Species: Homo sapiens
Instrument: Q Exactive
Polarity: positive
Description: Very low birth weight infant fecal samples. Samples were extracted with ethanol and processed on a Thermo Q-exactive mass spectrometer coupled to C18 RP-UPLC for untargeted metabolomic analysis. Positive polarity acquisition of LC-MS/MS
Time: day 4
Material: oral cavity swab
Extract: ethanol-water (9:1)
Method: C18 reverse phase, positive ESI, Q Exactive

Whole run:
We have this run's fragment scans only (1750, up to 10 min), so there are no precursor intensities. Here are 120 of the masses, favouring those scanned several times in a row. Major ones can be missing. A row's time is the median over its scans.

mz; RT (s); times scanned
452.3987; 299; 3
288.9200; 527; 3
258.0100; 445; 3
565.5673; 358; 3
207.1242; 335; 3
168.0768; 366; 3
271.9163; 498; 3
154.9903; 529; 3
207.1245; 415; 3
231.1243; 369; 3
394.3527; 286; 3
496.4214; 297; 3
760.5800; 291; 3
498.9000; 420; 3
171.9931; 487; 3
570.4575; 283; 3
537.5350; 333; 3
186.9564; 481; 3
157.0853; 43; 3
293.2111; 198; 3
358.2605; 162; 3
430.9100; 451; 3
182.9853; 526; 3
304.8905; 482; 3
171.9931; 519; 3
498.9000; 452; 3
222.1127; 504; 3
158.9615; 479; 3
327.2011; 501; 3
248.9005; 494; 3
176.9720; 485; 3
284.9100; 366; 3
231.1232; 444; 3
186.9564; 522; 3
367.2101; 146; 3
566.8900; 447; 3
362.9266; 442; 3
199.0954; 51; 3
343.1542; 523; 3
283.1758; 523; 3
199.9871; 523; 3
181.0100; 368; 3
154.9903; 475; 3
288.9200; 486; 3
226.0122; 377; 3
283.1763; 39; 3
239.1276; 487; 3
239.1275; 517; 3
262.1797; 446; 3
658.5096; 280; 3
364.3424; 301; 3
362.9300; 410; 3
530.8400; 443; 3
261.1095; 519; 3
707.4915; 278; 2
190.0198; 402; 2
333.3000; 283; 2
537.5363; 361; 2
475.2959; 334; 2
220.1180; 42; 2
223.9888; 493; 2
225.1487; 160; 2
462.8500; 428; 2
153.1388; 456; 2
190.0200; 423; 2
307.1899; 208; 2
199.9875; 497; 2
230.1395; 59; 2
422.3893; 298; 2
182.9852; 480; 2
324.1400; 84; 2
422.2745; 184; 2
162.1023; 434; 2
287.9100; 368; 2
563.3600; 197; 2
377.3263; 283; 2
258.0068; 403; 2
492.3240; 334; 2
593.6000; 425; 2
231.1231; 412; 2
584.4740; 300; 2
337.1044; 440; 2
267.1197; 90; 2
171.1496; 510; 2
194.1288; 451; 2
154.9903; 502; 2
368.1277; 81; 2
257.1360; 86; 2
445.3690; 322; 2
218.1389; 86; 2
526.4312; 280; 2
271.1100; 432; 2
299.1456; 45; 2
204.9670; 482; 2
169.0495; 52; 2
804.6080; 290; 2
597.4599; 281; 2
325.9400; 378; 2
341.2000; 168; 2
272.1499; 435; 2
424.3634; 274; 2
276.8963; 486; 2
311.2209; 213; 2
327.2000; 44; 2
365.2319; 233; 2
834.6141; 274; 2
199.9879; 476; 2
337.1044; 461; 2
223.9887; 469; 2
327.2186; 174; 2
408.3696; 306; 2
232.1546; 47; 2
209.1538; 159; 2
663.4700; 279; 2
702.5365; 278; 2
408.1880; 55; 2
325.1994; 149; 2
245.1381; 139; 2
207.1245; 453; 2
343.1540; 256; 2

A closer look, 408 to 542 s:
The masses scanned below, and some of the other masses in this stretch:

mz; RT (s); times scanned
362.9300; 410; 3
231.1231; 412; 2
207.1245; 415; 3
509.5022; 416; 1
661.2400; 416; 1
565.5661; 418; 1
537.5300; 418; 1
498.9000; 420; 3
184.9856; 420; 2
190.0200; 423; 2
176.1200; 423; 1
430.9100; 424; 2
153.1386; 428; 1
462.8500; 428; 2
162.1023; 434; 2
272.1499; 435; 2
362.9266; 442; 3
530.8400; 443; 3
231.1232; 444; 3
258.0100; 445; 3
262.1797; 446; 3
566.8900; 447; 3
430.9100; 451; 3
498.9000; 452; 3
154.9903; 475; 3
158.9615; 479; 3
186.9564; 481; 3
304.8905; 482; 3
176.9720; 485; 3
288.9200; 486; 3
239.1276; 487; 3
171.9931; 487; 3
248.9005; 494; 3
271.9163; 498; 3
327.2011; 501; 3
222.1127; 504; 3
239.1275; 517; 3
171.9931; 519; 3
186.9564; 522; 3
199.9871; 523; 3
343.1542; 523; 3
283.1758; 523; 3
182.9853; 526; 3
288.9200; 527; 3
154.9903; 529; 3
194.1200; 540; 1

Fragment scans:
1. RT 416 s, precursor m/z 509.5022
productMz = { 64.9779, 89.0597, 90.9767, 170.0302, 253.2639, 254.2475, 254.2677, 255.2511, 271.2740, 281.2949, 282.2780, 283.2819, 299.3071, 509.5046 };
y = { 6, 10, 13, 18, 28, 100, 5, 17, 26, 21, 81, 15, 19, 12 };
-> Likely N-[2-(tetradecanoylamino)ethyl]hexadecanamide, CCCCCCCCCCCCCCCC(=O)NCCNC(=O)CCCCCCCCCCCCC or a close isomer (C32H64N2O2, [M+H]+).
Assigned peaks: 253.2639: C16H33N2+ | 254.2475: C16H32NO+ | 271.2740: C16H35N2O+ | 281.2949: C18H37N2+ | 282.2780: C18H36NO+ | 299.3071: C18H39N2O+ | 509.5046: precursor

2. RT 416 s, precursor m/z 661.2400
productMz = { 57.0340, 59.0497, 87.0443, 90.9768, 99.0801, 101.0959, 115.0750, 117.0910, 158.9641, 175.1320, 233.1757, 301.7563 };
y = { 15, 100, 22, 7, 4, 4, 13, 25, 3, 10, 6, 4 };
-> Small ions: 87.0443 C4H7O2+, 59.0497 C3H7O+, 57.0340 C3H5O+. No formula scored well. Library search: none.

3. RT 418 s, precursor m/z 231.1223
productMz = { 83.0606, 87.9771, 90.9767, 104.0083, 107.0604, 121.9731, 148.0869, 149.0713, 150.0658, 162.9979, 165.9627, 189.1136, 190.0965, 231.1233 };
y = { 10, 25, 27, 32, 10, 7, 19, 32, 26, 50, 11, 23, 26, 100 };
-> Tentative composition C12H15N4O+. This scan alone may not settle the call.

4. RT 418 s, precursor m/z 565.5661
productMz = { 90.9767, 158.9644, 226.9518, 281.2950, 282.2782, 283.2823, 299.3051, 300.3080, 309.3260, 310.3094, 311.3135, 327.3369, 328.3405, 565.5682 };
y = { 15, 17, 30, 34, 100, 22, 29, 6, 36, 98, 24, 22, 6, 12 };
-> Likely N-[2-(hexadecanoylamino)ethyl]octadecanamide, CCCCCCCCCCCCCCCCCC(=O)NCCNC(=O)CCCCCCCCCCCCCCC or a close isomer (C36H72N2O2, [M+H]+).
Assigned peaks: 281.2950: C18H37N2+ | 282.2782: C18H36NO+ | 299.3051: C18H39N2O+ | 309.3260: C20H41N2+ | 310.3094: C20H40NO+ | 327.3369: C20H43N2O+ | 565.5682: precursor

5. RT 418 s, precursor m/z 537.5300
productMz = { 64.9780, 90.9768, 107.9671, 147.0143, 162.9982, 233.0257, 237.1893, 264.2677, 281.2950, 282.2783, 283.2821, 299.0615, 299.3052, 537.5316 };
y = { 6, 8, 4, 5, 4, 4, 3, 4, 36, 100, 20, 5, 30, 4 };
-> Tentatively N-[2-(hexadecanoylamino)ethyl]hexadecanamide, CCCCCCCCCCCCCCCC(=O)NCCNC(=O)CCCCCCCCCCCCCCC or a related isomer (C34H68N2O2, [M+H]+).
Assigned peaks: 281.2950: C18H37N2+ | 282.2783: C18H36NO+ | 299.3052: C18H39N2O+ | 537.5316: precursor

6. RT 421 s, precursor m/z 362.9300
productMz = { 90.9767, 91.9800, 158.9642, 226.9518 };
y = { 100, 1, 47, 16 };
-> Reads as salt cluster ion.

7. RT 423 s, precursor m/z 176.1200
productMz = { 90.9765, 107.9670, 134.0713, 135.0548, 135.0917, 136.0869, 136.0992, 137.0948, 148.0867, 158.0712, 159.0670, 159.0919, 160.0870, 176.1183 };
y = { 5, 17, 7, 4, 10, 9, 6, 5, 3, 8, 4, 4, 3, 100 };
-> Tentative composition C10H14N3+.
Assigned peaks: 134.0713: C7H8N3+ (loss of C3H6) | 135.0917: C8H11N2+ (loss of C2H3N) | 136.0869: C7H10N3+ (loss of C3H4) | 136.0992: C8H12N2+• | 137.0948: C7H11N3+• | 148.0867: C8H10N3+ (loss of C2H4) | 159.0919: C10H11N2+ (loss of NH3) | 160.0870: C9H10N3+ (loss of CH4) | 176.1183: precursor

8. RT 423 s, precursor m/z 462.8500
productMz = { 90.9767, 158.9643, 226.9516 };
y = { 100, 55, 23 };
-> Reads as salt cluster ion (C4H8O10Cl2Na6K+).

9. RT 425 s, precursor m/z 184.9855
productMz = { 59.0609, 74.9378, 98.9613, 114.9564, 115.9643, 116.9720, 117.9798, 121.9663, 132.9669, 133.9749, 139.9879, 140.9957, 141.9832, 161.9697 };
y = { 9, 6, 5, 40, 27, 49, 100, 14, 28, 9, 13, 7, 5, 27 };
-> Reads as inorganic or metal-containing ion.

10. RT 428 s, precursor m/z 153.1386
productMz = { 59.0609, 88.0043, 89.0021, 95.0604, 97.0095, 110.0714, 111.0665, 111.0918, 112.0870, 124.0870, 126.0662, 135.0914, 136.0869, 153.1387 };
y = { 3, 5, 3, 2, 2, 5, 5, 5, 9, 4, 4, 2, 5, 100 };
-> Tentative composition C9H17N2+. This scan alone may not settle the call.

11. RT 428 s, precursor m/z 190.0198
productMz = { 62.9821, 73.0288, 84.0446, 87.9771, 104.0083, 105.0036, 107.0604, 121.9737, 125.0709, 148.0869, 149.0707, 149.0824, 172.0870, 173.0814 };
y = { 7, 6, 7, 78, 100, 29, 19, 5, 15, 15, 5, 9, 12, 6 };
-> No formula scored well. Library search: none.

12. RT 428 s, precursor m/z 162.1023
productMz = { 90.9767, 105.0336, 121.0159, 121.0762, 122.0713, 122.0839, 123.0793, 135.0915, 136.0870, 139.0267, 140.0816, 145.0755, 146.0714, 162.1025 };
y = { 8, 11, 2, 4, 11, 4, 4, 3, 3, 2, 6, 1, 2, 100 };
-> Composition C9H12N3+; not identified further.
Assigned peaks: 121.0762: C7H9N2+ (loss of C2H3N) | 122.0713: C6H8N3+ (loss of C3H4) | 122.0839: C7H10N2+• | 123.0793: C6H9N3+• | 135.0915: C8H11N2+ (loss of HCN) | 136.0870: C7H10N3+ (loss of C2H2) | 145.0755: C9H9N2+ (loss of NH3) | 146.0714: C8H8N3+ (loss of CH4) | 162.1025: precursor

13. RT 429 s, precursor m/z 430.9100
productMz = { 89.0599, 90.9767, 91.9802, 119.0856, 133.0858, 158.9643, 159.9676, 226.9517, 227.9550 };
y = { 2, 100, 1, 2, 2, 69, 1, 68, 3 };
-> Reads as salt cluster ion.

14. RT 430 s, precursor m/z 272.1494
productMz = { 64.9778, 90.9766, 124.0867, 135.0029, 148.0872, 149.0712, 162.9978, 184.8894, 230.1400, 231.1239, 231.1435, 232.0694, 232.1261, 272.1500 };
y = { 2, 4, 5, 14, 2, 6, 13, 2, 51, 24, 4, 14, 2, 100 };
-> Losses from the precursor: C2H2O to 230.1400. Formula candidates: C13H22NO5+, score 0.23. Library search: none.

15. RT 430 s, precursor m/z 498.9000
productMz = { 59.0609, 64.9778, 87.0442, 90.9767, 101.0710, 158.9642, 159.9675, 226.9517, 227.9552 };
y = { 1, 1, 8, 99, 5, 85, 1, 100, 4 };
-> Reads as salt cluster ion.

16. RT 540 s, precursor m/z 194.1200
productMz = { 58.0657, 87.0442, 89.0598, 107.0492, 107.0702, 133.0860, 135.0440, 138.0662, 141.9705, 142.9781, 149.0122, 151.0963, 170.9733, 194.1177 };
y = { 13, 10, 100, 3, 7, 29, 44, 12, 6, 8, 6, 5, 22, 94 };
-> C11H16NO2+; most likely C11H15NO2 as [M+H]+. No structure assigned.
Assigned peaks: 58.0657: C3H8N+ | 87.0442: C4H7O2+ | 135.0440: C8H7O2+ (loss of C3H9N) | 194.1177: precursor

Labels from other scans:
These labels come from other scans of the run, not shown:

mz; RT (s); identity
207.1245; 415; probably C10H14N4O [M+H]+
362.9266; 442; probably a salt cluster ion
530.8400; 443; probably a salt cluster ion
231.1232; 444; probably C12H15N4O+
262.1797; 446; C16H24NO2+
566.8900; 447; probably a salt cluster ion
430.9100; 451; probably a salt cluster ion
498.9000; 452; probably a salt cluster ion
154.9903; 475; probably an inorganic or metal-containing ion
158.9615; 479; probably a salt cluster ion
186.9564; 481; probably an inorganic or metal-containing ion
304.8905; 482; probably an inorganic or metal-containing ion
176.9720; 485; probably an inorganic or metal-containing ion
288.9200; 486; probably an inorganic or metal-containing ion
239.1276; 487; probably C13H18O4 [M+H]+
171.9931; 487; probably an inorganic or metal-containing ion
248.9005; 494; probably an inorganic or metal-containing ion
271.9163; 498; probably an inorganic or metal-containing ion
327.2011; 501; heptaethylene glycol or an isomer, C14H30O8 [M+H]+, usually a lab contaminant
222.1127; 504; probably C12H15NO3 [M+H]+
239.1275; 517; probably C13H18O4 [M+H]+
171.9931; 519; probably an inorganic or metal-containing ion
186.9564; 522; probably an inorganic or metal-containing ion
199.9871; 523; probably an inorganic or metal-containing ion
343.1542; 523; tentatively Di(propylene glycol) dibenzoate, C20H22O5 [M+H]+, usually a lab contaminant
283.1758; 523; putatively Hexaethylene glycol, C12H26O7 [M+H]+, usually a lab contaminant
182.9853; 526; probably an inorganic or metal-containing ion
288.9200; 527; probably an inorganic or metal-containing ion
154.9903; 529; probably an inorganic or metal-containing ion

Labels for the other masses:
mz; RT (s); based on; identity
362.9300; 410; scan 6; probably a salt cluster ion
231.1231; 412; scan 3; tentatively C12H15N4O+
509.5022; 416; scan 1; likely N-[2-(tetradecanoylamino)ethyl]hexadecanamide or an isomer, C32H64N2O2 [M+H]+, usually a lab contaminant
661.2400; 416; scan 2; unknown
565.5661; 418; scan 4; likely N-[2-(hexadecanoylamino)ethyl]octadecanamide or an isomer, C36H72N2O2 [M+H]+, usually a lab contaminant
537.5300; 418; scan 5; tentatively N-[2-(hexadecanoylamino)ethyl]hexadecanamide or an isomer, C34H68N2O2 [M+H]+, usually a lab contaminant
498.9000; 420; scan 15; probably a salt cluster ion
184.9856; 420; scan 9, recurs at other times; probably an inorganic or metal-containing ion (perhaps background, or a peak's tail)
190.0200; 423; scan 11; unknown
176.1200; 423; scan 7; tentatively C10H14N3+
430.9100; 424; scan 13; probably a salt cluster ion
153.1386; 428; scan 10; tentatively C9H17N2+
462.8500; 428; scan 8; probably a salt cluster ion
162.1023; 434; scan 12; C9H12N3+
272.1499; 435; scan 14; unknown
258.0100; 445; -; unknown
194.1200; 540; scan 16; probably C11H15NO2 [M+H]+